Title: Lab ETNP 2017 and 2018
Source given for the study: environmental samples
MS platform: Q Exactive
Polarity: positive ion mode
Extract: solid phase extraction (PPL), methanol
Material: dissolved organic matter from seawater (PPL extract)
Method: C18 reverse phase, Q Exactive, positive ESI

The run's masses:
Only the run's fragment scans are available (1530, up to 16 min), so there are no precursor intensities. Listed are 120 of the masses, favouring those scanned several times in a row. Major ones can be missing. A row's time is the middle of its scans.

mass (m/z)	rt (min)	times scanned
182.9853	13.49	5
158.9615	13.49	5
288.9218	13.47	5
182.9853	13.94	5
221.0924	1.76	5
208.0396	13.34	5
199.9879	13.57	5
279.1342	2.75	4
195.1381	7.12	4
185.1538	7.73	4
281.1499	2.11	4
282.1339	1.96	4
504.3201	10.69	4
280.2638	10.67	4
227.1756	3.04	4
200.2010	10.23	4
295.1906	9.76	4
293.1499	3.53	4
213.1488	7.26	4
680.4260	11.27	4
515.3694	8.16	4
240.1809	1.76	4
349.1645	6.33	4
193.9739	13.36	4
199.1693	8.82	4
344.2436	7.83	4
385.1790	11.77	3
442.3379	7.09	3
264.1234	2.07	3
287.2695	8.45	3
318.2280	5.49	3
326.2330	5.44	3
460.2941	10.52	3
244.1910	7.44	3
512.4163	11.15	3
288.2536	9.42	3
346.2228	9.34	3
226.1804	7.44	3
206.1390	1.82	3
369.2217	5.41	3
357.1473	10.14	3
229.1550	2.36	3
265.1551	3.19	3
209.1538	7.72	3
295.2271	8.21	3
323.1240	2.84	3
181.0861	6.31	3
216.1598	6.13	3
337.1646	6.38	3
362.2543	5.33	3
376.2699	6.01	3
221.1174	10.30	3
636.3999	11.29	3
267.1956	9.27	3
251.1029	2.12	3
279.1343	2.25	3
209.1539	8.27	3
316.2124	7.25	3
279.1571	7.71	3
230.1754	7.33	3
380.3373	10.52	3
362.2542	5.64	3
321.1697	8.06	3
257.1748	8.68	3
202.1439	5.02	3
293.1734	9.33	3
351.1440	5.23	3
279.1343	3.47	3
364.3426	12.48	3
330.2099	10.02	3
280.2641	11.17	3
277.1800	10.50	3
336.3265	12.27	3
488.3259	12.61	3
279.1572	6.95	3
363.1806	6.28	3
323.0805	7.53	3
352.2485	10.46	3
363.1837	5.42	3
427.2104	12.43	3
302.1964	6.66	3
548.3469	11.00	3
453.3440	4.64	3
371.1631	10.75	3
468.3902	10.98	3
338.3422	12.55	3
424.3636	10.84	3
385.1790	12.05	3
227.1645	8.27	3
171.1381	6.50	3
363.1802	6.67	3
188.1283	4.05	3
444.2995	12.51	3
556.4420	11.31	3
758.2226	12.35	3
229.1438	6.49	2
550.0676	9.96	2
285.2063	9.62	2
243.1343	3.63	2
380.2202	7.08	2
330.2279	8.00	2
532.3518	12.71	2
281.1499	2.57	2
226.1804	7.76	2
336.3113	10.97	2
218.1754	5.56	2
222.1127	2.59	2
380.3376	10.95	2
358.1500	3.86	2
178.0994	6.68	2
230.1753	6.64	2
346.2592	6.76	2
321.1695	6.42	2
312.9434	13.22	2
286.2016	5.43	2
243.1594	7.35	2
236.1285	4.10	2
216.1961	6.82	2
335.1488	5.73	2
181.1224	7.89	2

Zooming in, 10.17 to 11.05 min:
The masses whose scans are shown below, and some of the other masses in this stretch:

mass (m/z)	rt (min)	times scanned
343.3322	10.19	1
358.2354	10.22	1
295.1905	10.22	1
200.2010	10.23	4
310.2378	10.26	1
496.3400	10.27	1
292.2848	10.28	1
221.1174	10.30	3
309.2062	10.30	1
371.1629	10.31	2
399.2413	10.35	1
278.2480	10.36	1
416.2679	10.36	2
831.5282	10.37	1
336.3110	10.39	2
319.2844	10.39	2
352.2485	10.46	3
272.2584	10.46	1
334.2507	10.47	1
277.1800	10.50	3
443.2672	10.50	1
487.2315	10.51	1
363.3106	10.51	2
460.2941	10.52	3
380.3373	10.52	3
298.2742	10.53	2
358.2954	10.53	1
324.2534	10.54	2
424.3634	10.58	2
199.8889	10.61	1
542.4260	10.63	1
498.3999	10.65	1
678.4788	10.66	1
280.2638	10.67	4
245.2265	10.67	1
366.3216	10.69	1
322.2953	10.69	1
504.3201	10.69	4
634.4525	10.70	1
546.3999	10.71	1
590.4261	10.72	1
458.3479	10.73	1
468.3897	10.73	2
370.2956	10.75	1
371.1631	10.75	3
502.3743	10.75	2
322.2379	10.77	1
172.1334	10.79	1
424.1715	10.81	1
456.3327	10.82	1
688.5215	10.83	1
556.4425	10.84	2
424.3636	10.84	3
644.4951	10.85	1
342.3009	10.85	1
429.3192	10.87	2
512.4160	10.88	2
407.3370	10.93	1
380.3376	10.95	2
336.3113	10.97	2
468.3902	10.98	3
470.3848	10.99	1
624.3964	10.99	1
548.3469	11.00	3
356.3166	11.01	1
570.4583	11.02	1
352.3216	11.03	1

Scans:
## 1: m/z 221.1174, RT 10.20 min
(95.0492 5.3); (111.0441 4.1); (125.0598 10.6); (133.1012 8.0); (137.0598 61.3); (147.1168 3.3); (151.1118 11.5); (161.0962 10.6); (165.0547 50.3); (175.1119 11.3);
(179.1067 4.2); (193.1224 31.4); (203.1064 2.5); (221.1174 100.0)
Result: Ion formula C13H17O3+; adduct and structure open.
Peak formulas, by exact mass: 221.1174 = C13H17O3+ (precursor); 203.1064 = C13H15O2+ (H2O lost); 193.1224 = C12H17O2+ (CO lost); 179.1067 = C11H15O2+ (C2H2O lost); 175.1119 = C12H15O+ (CH2O2 lost); 165.0547 = C9H9O3+ (C4H8 lost); 161.0962 = C11H13O+ (C2H4O2 lost); 151.1118 = C10H15O+ (C3H2O2 lost); 147.1168 = C11H15+ (C2H2O3 lost); 137.0598 = C8H9O2+ (C5H8O lost); 133.1012 = C10H13+ (C3H4O3 lost); 125.0598 = C7H9O2+ (C6H8O lost); 111.0441 = C6H7O2+; 95.0492 = C6H7O+

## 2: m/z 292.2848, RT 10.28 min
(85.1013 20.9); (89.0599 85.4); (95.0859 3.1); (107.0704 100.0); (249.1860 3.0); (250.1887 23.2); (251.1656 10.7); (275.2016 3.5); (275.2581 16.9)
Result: Ion formula C16H38NO3+; adduct and structure open.
Peak formulas, by exact mass: 275.2581 = C16H35O3+ (NH3 lost); 107.0704 = C4H11O3+; 85.1013 = C6H13+
Chance of each structure for C16H34O3 [M+NH4]+: 2-(2-dodecoxyethoxy)ethanol, CCCCCCCCCCCCOCCOCCO (0.32); 2-[2-(10-methylundecoxy)ethoxy]ethanol, CC(C)CCCCCCCCCOCCOCCO (0.04); 2-[2-(9-methylundecoxy)ethoxy]ethanol, CCC(C)CCCCCCCCOCCOCCO (0.03); something else (0.61)

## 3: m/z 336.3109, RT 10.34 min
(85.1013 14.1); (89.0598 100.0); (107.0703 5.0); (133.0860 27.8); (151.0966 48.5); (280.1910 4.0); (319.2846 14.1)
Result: [M+NH4]+ of C18H38O4; probably Triethylene Glycol Monododecyl Ether, CCCCCCCCCCCCOCCOCCOCCO or a near isomer. Class: Organooxygen compounds.
Peak formulas, by exact mass: 319.2846 = C18H39O4+ (NH3 lost); 151.0966 = C6H15O4+; 107.0703 = C4H11O3+; 85.1013 = C6H13+

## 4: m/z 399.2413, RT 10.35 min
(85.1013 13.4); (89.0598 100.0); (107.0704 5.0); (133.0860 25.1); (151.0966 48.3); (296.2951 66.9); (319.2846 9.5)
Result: [M+H]+ of C18H38O7S; a weak lead is 2-[2-(2-dodecoxyethoxy)ethoxy]ethyl hydrogen sulfate, CCCCCCCCCCCCOCCOCCOCCOS(=O)(=O)O or something close to it. Class: Organic sulfuric acids and derivatives.
Peak formulas, by exact mass: 319.2846 = C18H39O4+ (SO3 lost); 151.0966 = C6H15O4+; 133.0860 = C6H13O3+; 107.0704 = C4H11O3+; 89.0598 = C4H9O2+; 85.1013 = C6H13+

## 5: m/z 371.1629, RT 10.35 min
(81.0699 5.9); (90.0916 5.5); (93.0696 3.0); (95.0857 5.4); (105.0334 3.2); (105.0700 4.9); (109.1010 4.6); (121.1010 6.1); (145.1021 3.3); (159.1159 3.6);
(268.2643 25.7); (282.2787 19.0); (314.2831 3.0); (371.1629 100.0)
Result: Fragments with one fitting formula: 109.1010 C8H13+, 105.0700 C8H9+, 95.0857 C7H11+, 93.0696 C7H9+, 90.0916 C4H12NO+, 81.0699 C6H9+.

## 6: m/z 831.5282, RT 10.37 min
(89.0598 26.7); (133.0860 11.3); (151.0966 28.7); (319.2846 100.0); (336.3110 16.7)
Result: Fragments with one fitting formula: 151.0966 C6H15O4+, 133.0860 C6H13O3+, 89.0598 C4H9O2+. Possible markers: 89.0598 (polyethylene glycol unit).

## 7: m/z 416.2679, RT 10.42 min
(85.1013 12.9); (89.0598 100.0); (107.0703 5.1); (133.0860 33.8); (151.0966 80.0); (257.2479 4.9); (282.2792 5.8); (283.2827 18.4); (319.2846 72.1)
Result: Appears at about the same time as scan 4, and together they fit one molecule, C18H38O7S, as [M+H]+ there and [M+NH4]+ here. [M+NH4]+ of C18H38O7S; a weak lead is 2-[2-(2-dodecoxyethoxy)ethoxy]ethyl hydrogen sulfate, CCCCCCCCCCCCOCCOCCOCCOS(=O)(=O)O or something close to it. Class: Organic sulfuric acids and derivatives.
Peak formulas, by exact mass: 319.2846 = C18H39O4+ (H3NO3S lost); 257.2479 = C16H33O2+; 151.0966 = C6H15O4+; 133.0860 = C6H13O3+; 107.0703 = C4H11O3+; 89.0598 = C4H9O2+; 85.1013 = C6H13+

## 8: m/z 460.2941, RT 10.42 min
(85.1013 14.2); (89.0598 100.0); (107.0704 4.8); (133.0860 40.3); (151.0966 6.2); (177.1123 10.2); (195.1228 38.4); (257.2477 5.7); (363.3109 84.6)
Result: [M+NH4]+ of C20H42O8S; probably CCCCCCCCCCCCOCCOCCOCCOCCOS(=O)(=O)O or a near isomer. Class: Organic sulfuric acids and derivatives.
Peak formulas, by exact mass: 363.3109 = C20H43O5+ (H3NO3S lost); 257.2477 = C16H33O2+; 195.1228 = C8H19O5+; 177.1123 = C8H17O4+; 151.0966 = C6H15O4+; 133.0860 = C6H13O3+; 107.0704 = C4H11O3+; 89.0598 = C4H9O2+; 85.1013 = C6H13+

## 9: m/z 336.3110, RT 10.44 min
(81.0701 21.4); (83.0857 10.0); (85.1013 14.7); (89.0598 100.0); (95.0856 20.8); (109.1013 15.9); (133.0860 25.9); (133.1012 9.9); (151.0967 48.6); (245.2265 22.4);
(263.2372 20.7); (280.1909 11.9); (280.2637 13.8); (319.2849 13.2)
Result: [M+NH4]+ of C18H38O4; probably Triethylene Glycol Monododecyl Ether, CCCCCCCCCCCCOCCOCCOCCO or a near isomer.
Peak formulas, by exact mass: 319.2849 = C18H39O4+ (NH3 lost); 151.0967 = C6H15O4+; 133.1012 = C10H13+; 109.1013 = C8H13+; 95.0856 = C7H11+; 85.1013 = C6H13+; 83.0857 = C6H11+; 81.0701 = C6H9+

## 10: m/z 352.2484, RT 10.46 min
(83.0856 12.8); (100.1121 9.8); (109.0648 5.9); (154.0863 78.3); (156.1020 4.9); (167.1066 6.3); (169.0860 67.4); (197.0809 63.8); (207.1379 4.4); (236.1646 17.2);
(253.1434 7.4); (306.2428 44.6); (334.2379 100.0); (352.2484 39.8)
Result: C20H34NO4+; most likely C20H33NO4 as [M+H]+. No structure assigned.
Peak formulas, by exact mass: 352.2484 = C20H34NO4+ (precursor); 334.2379 = C20H32NO3+ (H2O lost); 306.2428 = C19H32NO2+ (CH2O2 lost); 253.1434 = C14H21O4+ (C6H13N lost); 236.1646 = C14H22NO2+; 207.1379 = C13H19O2+; 197.0809 = C10H13O4+; 169.0860 = C9H13O3+; 167.1066 = C10H15O2+; 156.1020 = C8H14NO2+; 154.0863 = C8H12NO2+; 109.0648 = C7H9O+; 100.1121 = C6H14N+; 83.0856 = C6H11+

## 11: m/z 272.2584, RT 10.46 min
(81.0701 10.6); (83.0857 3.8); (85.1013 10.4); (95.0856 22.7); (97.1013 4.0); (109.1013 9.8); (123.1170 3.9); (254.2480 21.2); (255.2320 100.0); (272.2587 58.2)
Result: Level 3: C16H33NO2 | [M+H]+ | Myristoyl Ethanolamide or isomer | CCCCCCCCCCCCCC(=O)NCCO Branching and double-bond position are not determined by this spectrum. (Organic nitrogen compounds > Organonitrogen compounds).
Peak formulas, by exact mass: 272.2587 = C16H34NO2+ (precursor); 255.2320 = C16H31O2+ (NH3 lost); 254.2480 = C16H32NO+ (H2O lost); 123.1170 = C9H15+; 109.1013 = C8H13+; 97.1013 = C7H13+; 95.0856 = C7H11+; 85.1013 = C6H13+; 83.0857 = C6H11+; 81.0701 = C6H9+

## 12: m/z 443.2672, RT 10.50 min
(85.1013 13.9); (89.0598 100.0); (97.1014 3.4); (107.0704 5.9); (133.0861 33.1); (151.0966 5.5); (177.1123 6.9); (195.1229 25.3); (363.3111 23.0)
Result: Elutes with scan 8, and the two masses fit one molecule, C20H42O8S, as [M+NH4]+ there and [M+H]+ here. [M+H]+ of C20H42O8S; probably CCCCCCCCCCCCOCCOCCOCCOCCOS(=O)(=O)O or a near isomer. Class: Organic sulfuric acids and derivatives.
Peak formulas, by exact mass: 363.3111 = C20H43O5+ (SO3 lost); 195.1229 = C8H19O5+; 177.1123 = C8H17O4+; 151.0966 = C6H15O4+; 133.0861 = C6H13O3+; 107.0704 = C4H11O3+; 89.0598 = C4H9O2+; 85.1013 = C6H13+

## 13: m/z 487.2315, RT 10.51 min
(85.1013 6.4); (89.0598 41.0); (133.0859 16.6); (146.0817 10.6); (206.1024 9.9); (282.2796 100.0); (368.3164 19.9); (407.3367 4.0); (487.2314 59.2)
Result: Elutes with scan 8, and together they fit one molecule, C20H42O8S, as [M+NH4]+ there and [M+2Na-H]+ here. Going by this scan only: Fragments with one fitting formula: 146.0817 C6H12NO3+, 133.0859 C6H13O3+, 89.0598 C4H9O2+, 85.1013 C6H13+. Possible markers: 133.0859 (polyethylene glycol unit), 89.0598 (polyethylene glycol unit).

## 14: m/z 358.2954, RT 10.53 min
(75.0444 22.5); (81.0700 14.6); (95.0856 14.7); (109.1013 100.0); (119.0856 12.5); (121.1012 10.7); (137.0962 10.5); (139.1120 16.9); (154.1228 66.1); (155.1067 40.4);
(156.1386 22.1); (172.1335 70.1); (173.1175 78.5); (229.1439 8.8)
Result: Ion formula C20H40NO4+; adduct and structure open.
Peak formulas, by exact mass: 229.1439 = C12H21O4+; 173.1175 = C9H17O3+; 172.1335 = C9H18NO2+; 156.1386 = C9H18NO+; 155.1067 = C9H15O2+; 154.1228 = C9H16NO+; 139.1120 = C9H15O+; 137.0962 = C9H13O+; 119.0856 = C9H11+; 109.1013 = C8H13+; 95.0856 = C7H11+; 81.0700 = C6H9+; 75.0444 = C3H7O2+

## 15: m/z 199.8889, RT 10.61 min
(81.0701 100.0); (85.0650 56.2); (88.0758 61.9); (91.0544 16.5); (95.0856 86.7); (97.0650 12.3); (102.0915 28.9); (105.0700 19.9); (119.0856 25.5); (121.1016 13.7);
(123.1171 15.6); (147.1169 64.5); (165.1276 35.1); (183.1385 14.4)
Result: No confident match or formula.

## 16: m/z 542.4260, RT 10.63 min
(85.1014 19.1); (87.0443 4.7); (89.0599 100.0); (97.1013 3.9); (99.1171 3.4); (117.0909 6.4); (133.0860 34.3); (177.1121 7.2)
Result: C27H60NO9+; most likely C27H56O9 as [M+NH4]+. No structure assigned.
Peak formulas, by exact mass: 177.1121 = C8H17O4+; 133.0860 = C6H13O3+; 117.0909 = C6H13O2+; 89.0599 = C4H9O2+; 87.0443 = C4H7O2+; 85.1014 = C6H13+

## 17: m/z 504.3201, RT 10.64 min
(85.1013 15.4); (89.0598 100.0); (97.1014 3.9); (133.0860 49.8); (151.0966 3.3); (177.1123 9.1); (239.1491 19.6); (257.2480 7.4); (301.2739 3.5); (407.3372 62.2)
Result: [M+NH4]+ of C22H46O9S; probably C12-alkyl-5-ethoxy-sulfate, CCCCCCCCCCCCOCCOCCOCCOCCOCCOS(=O)(=O)O or a near isomer.
Peak formulas, by exact mass: 407.3372 = C22H47O6+ (H3NO3S lost); 257.2480 = C16H33O2+; 239.1491 = C10H23O6+; 177.1123 = C8H17O4+; 133.0860 = C6H13O3+; 89.0598 = C4H9O2+; 85.1013 = C6H13+

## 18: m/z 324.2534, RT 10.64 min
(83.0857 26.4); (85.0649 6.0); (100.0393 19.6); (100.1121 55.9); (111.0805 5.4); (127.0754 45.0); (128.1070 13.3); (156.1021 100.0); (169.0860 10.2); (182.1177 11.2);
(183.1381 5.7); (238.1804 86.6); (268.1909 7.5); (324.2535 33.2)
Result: C19H34NO3+; most likely C19H33NO3 as [M+H]+. No structure assigned.
Peak formulas, by exact mass: 324.2535 = C19H34NO3+ (precursor); 268.1909 = C15H26NO3+ (C4H8 lost); 238.1804 = C14H24NO2+ (C5H10O lost); 183.1381 = C11H19O2+; 182.1177 = C10H16NO2+; 169.0860 = C9H13O3+; 156.1021 = C8H14NO2+; 128.1070 = C7H14NO+; 127.0754 = C7H11O2+; 111.0805 = C7H11O+; 100.1121 = C6H14N+; 100.0393 = C4H6NO2+; 85.0649 = C5H9O+; 83.0857 = C6H11+

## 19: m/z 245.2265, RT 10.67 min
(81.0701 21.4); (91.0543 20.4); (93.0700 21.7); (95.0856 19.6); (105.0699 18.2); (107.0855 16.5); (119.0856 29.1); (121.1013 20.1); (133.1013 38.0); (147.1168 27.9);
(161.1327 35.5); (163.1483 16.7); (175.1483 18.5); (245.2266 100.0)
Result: Ion formula C18H29+; adduct and structure open.
Peak formulas, by exact mass: 245.2266 = C18H29+ (precursor); 175.1483 = C13H19+ (C5H10 lost); 163.1483 = C12H19+ (C6H10 lost); 161.1327 = C12H17+ (C6H12 lost); 147.1168 = C11H15+ (C7H14 lost); 133.1013 = C10H13+; 119.0856 = C9H11+; 107.0855 = C8H11+; 105.0699 = C8H9+; 95.0856 = C7H11+; 93.0700 = C7H9+; 91.0543 = C7H7+; 81.0701 = C6H9+

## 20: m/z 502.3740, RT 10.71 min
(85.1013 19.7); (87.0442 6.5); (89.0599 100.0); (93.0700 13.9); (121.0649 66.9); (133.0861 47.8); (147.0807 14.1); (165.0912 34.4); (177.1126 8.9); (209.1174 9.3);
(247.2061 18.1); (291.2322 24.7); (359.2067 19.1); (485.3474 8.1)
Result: Ion formula C27H52NO7+; adduct and structure open. Class: Benzene and substituted derivatives.
Peak formulas, by exact mass: 485.3474 = C27H49O7+ (NH3 lost); 359.2067 = C18H31O7+; 247.2061 = C17H27O+; 209.1174 = C12H17O3+; 165.0912 = C10H13O2+; 147.0807 = C10H11O+; 121.0649 = C8H9O+; 93.0700 = C7H9+; 87.0442 = C4H7O2+; 85.1013 = C6H13+

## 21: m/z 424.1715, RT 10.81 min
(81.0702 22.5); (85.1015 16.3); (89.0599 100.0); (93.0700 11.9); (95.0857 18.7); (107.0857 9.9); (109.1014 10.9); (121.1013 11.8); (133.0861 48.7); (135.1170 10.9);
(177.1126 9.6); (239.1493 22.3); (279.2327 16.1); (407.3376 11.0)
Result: Fragments with one fitting formula: 135.1170 C10H15+, 133.0861 C6H13O3+, 109.1014 C8H13+, 107.0857 C8H11+, 95.0857 C7H11+, 93.0700 C7H9+, 89.0599 C4H9O2+, 85.1015 C6H13+, 81.0702 C6H9+. Possible markers: 133.0861 (polyethylene glycol unit), 89.0599 (polyethylene glycol unit).

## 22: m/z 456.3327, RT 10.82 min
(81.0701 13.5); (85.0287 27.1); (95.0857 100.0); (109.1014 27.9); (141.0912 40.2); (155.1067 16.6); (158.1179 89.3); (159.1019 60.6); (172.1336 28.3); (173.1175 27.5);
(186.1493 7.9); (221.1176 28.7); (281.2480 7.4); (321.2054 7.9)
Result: Best ion formula, uncertain: C25H46NO6+. This scan alone may not settle the call.
Peak formulas, by exact mass: 281.2480 = C18H33O2+; 221.1176 = C13H17O3+; 186.1493 = C10H20NO2+; 173.1175 = C9H17O3+; 172.1336 = C9H18NO2+; 159.1019 = C8H15O3+; 158.1179 = C8H16NO2+; 155.1067 = C9H15O2+; 141.0912 = C8H13O2+; 109.1014 = C8H13+; 95.0857 = C7H11+; 85.0287 = C4H5O2+; 81.0701 = C6H9+

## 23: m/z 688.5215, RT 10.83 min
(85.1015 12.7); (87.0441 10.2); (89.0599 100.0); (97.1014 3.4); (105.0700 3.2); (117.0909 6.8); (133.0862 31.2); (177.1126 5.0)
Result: C34H74NO12+; most likely C34H70O12 as [M+NH4]+. No structure assigned. Class: Organooxygen compounds.
Peak formulas, by exact mass: 177.1126 = C8H17O4+; 133.0862 = C6H13O3+; 117.0909 = C6H13O2+; 89.0599 = C4H9O2+; 87.0441 = C4H7O2+; 85.1015 = C6H13+
Chance of each structure for C34H70O12 [M+NH4]+: CCCCCCCCCCCCOCCOCCOCCOCCOCCOCCOCCOCCOCCOCCOCCO (0.46); CCCCCCCCCCOCC(C)OCC(C)OCCOCCOCCOCCOCCOCCOCCOCCOCCO (in silico) (0.06); something else (0.48)

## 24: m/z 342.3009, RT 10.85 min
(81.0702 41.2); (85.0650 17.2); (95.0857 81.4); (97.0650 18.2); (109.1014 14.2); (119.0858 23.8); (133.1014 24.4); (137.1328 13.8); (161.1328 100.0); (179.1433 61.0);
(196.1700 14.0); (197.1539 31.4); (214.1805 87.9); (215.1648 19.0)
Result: Ion formula C20H40NO3+; adduct and structure open.
Peak formulas, by exact mass: 215.1648 = C12H23O3+; 214.1805 = C12H24NO2+; 197.1539 = C12H21O2+; 196.1700 = C12H22NO+; 179.1433 = C12H19O+; 161.1328 = C12H17+; 137.1328 = C10H17+; 133.1014 = C10H13+; 119.0858 = C9H11+; 109.1014 = C8H13+; 97.0650 = C6H9O+; 95.0857 = C7H11+; 85.0650 = C5H9O+; 81.0702 = C6H9+

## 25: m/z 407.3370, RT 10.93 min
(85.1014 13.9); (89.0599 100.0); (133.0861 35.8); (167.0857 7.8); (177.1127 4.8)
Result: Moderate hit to Laureth-5, CCCCCCCCCCCCOCCOCCOCCOCCOCCO; C22H46O6 as [M+H]+. The formula is firmer than the structure. Chain, branch and double-bond positions are not determined. Compound class: Organic oxygen compounds / Organooxygen compounds.
Peak formulas, by exact mass: 85.1014 = C6H13+

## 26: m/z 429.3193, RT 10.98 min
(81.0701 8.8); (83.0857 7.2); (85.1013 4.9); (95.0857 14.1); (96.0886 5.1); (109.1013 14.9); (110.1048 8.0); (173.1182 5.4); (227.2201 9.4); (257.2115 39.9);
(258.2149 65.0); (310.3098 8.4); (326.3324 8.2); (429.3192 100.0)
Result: Elutes with scan 25, and the two masses fit one molecule, C22H46O6, as [M+H]+ there and [M+Na]+ here. So this ion is probably C22H46NaO6+.

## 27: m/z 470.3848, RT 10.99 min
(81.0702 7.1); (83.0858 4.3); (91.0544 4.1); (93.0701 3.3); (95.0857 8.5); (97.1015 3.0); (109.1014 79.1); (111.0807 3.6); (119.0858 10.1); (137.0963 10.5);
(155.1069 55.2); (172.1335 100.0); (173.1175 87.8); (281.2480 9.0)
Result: Ion formula C27H52NO5+; adduct and structure open.
Peak formulas, by exact mass: 281.2480 = C18H33O2+; 173.1175 = C9H17O3+; 172.1335 = C9H18NO2+; 155.1069 = C9H15O2+; 137.0963 = C9H13O+; 119.0858 = C9H11+; 109.1014 = C8H13+; 95.0857 = C7H11+; 91.0544 = C7H7+; 83.0858 = C6H11+; 81.0702 = C6H9+

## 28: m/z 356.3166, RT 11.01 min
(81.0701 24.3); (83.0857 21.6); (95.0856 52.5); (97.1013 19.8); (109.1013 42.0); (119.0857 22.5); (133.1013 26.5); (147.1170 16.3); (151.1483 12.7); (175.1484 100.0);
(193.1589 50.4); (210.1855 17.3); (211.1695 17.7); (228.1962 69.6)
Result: Ion formula C21H42NO3+; adduct and structure open.
Peak formulas, by exact mass: 228.1962 = C13H26NO2+; 211.1695 = C13H23O2+; 210.1855 = C13H24NO+; 193.1589 = C13H21O+; 175.1484 = C13H19+; 151.1483 = C11H19+; 147.1170 = C11H15+; 133.1013 = C10H13+; 119.0857 = C9H11+; 109.1013 = C8H13+; 97.1013 = C7H13+; 95.0856 = C7H11+; 83.0857 = C6H11+; 81.0701 = C6H9+

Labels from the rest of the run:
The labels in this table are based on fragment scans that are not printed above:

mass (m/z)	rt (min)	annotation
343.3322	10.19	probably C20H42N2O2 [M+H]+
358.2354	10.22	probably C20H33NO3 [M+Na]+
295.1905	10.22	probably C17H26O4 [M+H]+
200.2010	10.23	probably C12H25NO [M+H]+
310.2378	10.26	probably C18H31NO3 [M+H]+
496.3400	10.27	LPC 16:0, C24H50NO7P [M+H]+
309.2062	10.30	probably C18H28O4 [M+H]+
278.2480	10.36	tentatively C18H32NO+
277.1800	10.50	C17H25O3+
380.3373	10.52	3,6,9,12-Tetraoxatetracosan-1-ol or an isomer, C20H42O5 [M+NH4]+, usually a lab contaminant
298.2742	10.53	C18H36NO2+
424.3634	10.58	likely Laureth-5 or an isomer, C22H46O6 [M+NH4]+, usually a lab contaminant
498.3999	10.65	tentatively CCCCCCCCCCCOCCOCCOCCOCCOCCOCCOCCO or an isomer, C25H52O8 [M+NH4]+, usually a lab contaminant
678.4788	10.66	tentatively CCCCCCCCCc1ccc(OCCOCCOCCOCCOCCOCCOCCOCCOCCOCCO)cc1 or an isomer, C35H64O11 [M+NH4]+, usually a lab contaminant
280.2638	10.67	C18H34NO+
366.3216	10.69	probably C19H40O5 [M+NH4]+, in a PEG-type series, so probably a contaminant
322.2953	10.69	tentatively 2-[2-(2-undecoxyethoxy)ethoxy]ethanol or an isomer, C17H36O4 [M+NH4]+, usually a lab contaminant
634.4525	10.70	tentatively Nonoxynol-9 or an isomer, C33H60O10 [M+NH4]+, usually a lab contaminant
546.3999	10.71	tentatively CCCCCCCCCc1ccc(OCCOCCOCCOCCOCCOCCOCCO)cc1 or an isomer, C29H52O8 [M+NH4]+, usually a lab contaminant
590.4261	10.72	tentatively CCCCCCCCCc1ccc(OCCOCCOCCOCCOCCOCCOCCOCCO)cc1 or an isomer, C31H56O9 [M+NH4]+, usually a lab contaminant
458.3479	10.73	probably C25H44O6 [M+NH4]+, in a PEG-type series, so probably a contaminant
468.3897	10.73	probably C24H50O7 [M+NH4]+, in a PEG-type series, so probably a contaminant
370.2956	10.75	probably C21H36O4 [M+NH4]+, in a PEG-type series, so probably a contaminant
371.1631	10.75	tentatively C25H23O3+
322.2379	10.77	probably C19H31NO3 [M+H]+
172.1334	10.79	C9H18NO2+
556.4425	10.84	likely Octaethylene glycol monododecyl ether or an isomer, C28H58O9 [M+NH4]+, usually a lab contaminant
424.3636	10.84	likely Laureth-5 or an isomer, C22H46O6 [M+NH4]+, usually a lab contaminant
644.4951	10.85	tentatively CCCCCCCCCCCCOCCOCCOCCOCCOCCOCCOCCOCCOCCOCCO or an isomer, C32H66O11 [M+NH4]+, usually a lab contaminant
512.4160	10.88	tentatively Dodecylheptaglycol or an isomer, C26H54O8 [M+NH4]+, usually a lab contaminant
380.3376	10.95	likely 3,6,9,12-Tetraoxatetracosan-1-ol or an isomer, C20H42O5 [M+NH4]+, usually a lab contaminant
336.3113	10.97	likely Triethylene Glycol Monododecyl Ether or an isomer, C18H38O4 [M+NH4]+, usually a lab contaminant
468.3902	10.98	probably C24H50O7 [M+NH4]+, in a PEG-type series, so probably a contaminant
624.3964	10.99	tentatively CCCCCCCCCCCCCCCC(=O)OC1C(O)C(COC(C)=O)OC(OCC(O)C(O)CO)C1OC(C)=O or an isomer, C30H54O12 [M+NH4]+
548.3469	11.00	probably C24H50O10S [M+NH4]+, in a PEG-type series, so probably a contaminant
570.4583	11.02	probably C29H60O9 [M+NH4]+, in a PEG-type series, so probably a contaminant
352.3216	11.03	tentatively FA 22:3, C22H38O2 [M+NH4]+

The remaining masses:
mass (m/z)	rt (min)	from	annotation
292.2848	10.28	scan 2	C16H38NO3+, in a PEG-type series, so probably a contaminant
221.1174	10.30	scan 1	C13H17O3+
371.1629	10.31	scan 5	no label
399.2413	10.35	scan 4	tentatively 2-[2-(2-dodecoxyethoxy)ethoxy]ethyl hydrogen sulfate or an isomer, C18H38O7S [M+H]+, usually a lab contaminant
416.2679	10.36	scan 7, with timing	probably [M+NH4]+ of the molecule that gives 399.2413 (C18H38O7S), usually a lab contaminant
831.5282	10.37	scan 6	no label
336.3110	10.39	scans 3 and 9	likely Triethylene Glycol Monododecyl Ether or an isomer, C18H38O4 [M+NH4]+, usually a lab contaminant
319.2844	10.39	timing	probably [M+H]+ of the molecule that gives 336.3110 (likely Triethylene Glycol Monododecyl Ether or an isomer), usually a lab contaminant
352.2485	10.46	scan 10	probably C20H33NO4 [M+H]+
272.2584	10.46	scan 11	tentatively Myristoyl Ethanolamide or an isomer, C16H33NO2 [M+H]+
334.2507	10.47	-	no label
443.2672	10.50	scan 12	likely CCCCCCCCCCCCOCCOCCOCCOCCOS(=O)(=O)O or an isomer, C20H42O8S [M+H]+, usually a lab contaminant
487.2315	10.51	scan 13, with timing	probably [M+2Na-H]+ of the molecule that gives 443.2672 (likely CCCCCCCCCCCCOCCOCCOCCOCCOS(=O)(=O)O or an isomer), usually a lab contaminant
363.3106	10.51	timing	probably [M+H]+ of the molecule that gives 380.3373 (3,6,9,12-Tetraoxatetracosan-1-ol or an isomer), usually a lab contaminant
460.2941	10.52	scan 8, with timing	probably [M+NH4]+ of the molecule that gives 443.2672 (likely CCCCCCCCCCCCOCCOCCOCCOCCOS(=O)(=O)O or an isomer), usually a lab contaminant
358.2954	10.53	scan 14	C20H40NO4+
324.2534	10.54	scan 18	probably C19H33NO3 [M+H]+
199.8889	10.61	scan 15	no label
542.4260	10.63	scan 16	probably C27H56O9 [M+NH4]+, in a PEG-type series, so probably a contaminant
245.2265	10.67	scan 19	C18H29+
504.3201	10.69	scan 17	likely C12-alkyl-5-ethoxy-sulfate or an isomer, C22H46O9S [M+NH4]+, usually a lab contaminant
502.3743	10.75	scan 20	C27H52NO7+, in a PEG-type series, so probably a contaminant
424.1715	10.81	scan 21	no label
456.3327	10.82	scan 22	tentatively C25H46NO6+
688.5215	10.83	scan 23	probably C34H70O12 [M+NH4]+
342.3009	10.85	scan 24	C20H40NO3+
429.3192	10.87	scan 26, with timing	probably [M+Na]+ of the molecule that gives 424.3636 (likely Laureth-5 or an isomer), usually a lab contaminant
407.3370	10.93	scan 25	tentatively Laureth-5 or an isomer, C22H46O6 [M+H]+, usually a lab contaminant
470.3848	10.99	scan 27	C27H52NO5+
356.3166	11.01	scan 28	C21H42NO3+

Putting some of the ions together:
- At 10.35 min, 2 masses probably come from one molecule, tentatively 2-[2-(2-dodecoxyethoxy)ethoxy]ethyl hydrogen sulfate or an isomer (C18H38O7S), usually a lab contaminant: 399.2413 [M+H]+ and 416.2679 [M+NH4]+.
- At 10.39 min, 2 masses probably come from one molecule, likely Triethylene Glycol Monododecyl Ether or an isomer (C18H38O4), usually a lab contaminant: 336.3110 [M+NH4]+ and 319.2844 [M+H]+.
- At 10.50 min, 3 masses probably come from one molecule, likely CCCCCCCCCCCCOCCOCCOCCOCCOS(=O)(=O)O or an isomer (C20H42O8S), usually a lab contaminant: 443.2672 [M+H]+, 460.2941 [M+NH4]+ and 487.2315 [M+2Na-H]+.
- At 10.52 min, 2 masses probably come from one molecule, 3,6,9,12-Tetraoxatetracosan-1-ol or an isomer (C20H42O5), usually a lab contaminant: 380.3373 [M+NH4]+ and 363.3106 [M+H]+.
- At 10.84 min, 2 masses probably come from one molecule, likely Laureth-5 or an isomer (C22H46O6), usually a lab contaminant: 424.3636 [M+NH4]+ and 429.3192 [M+Na]+.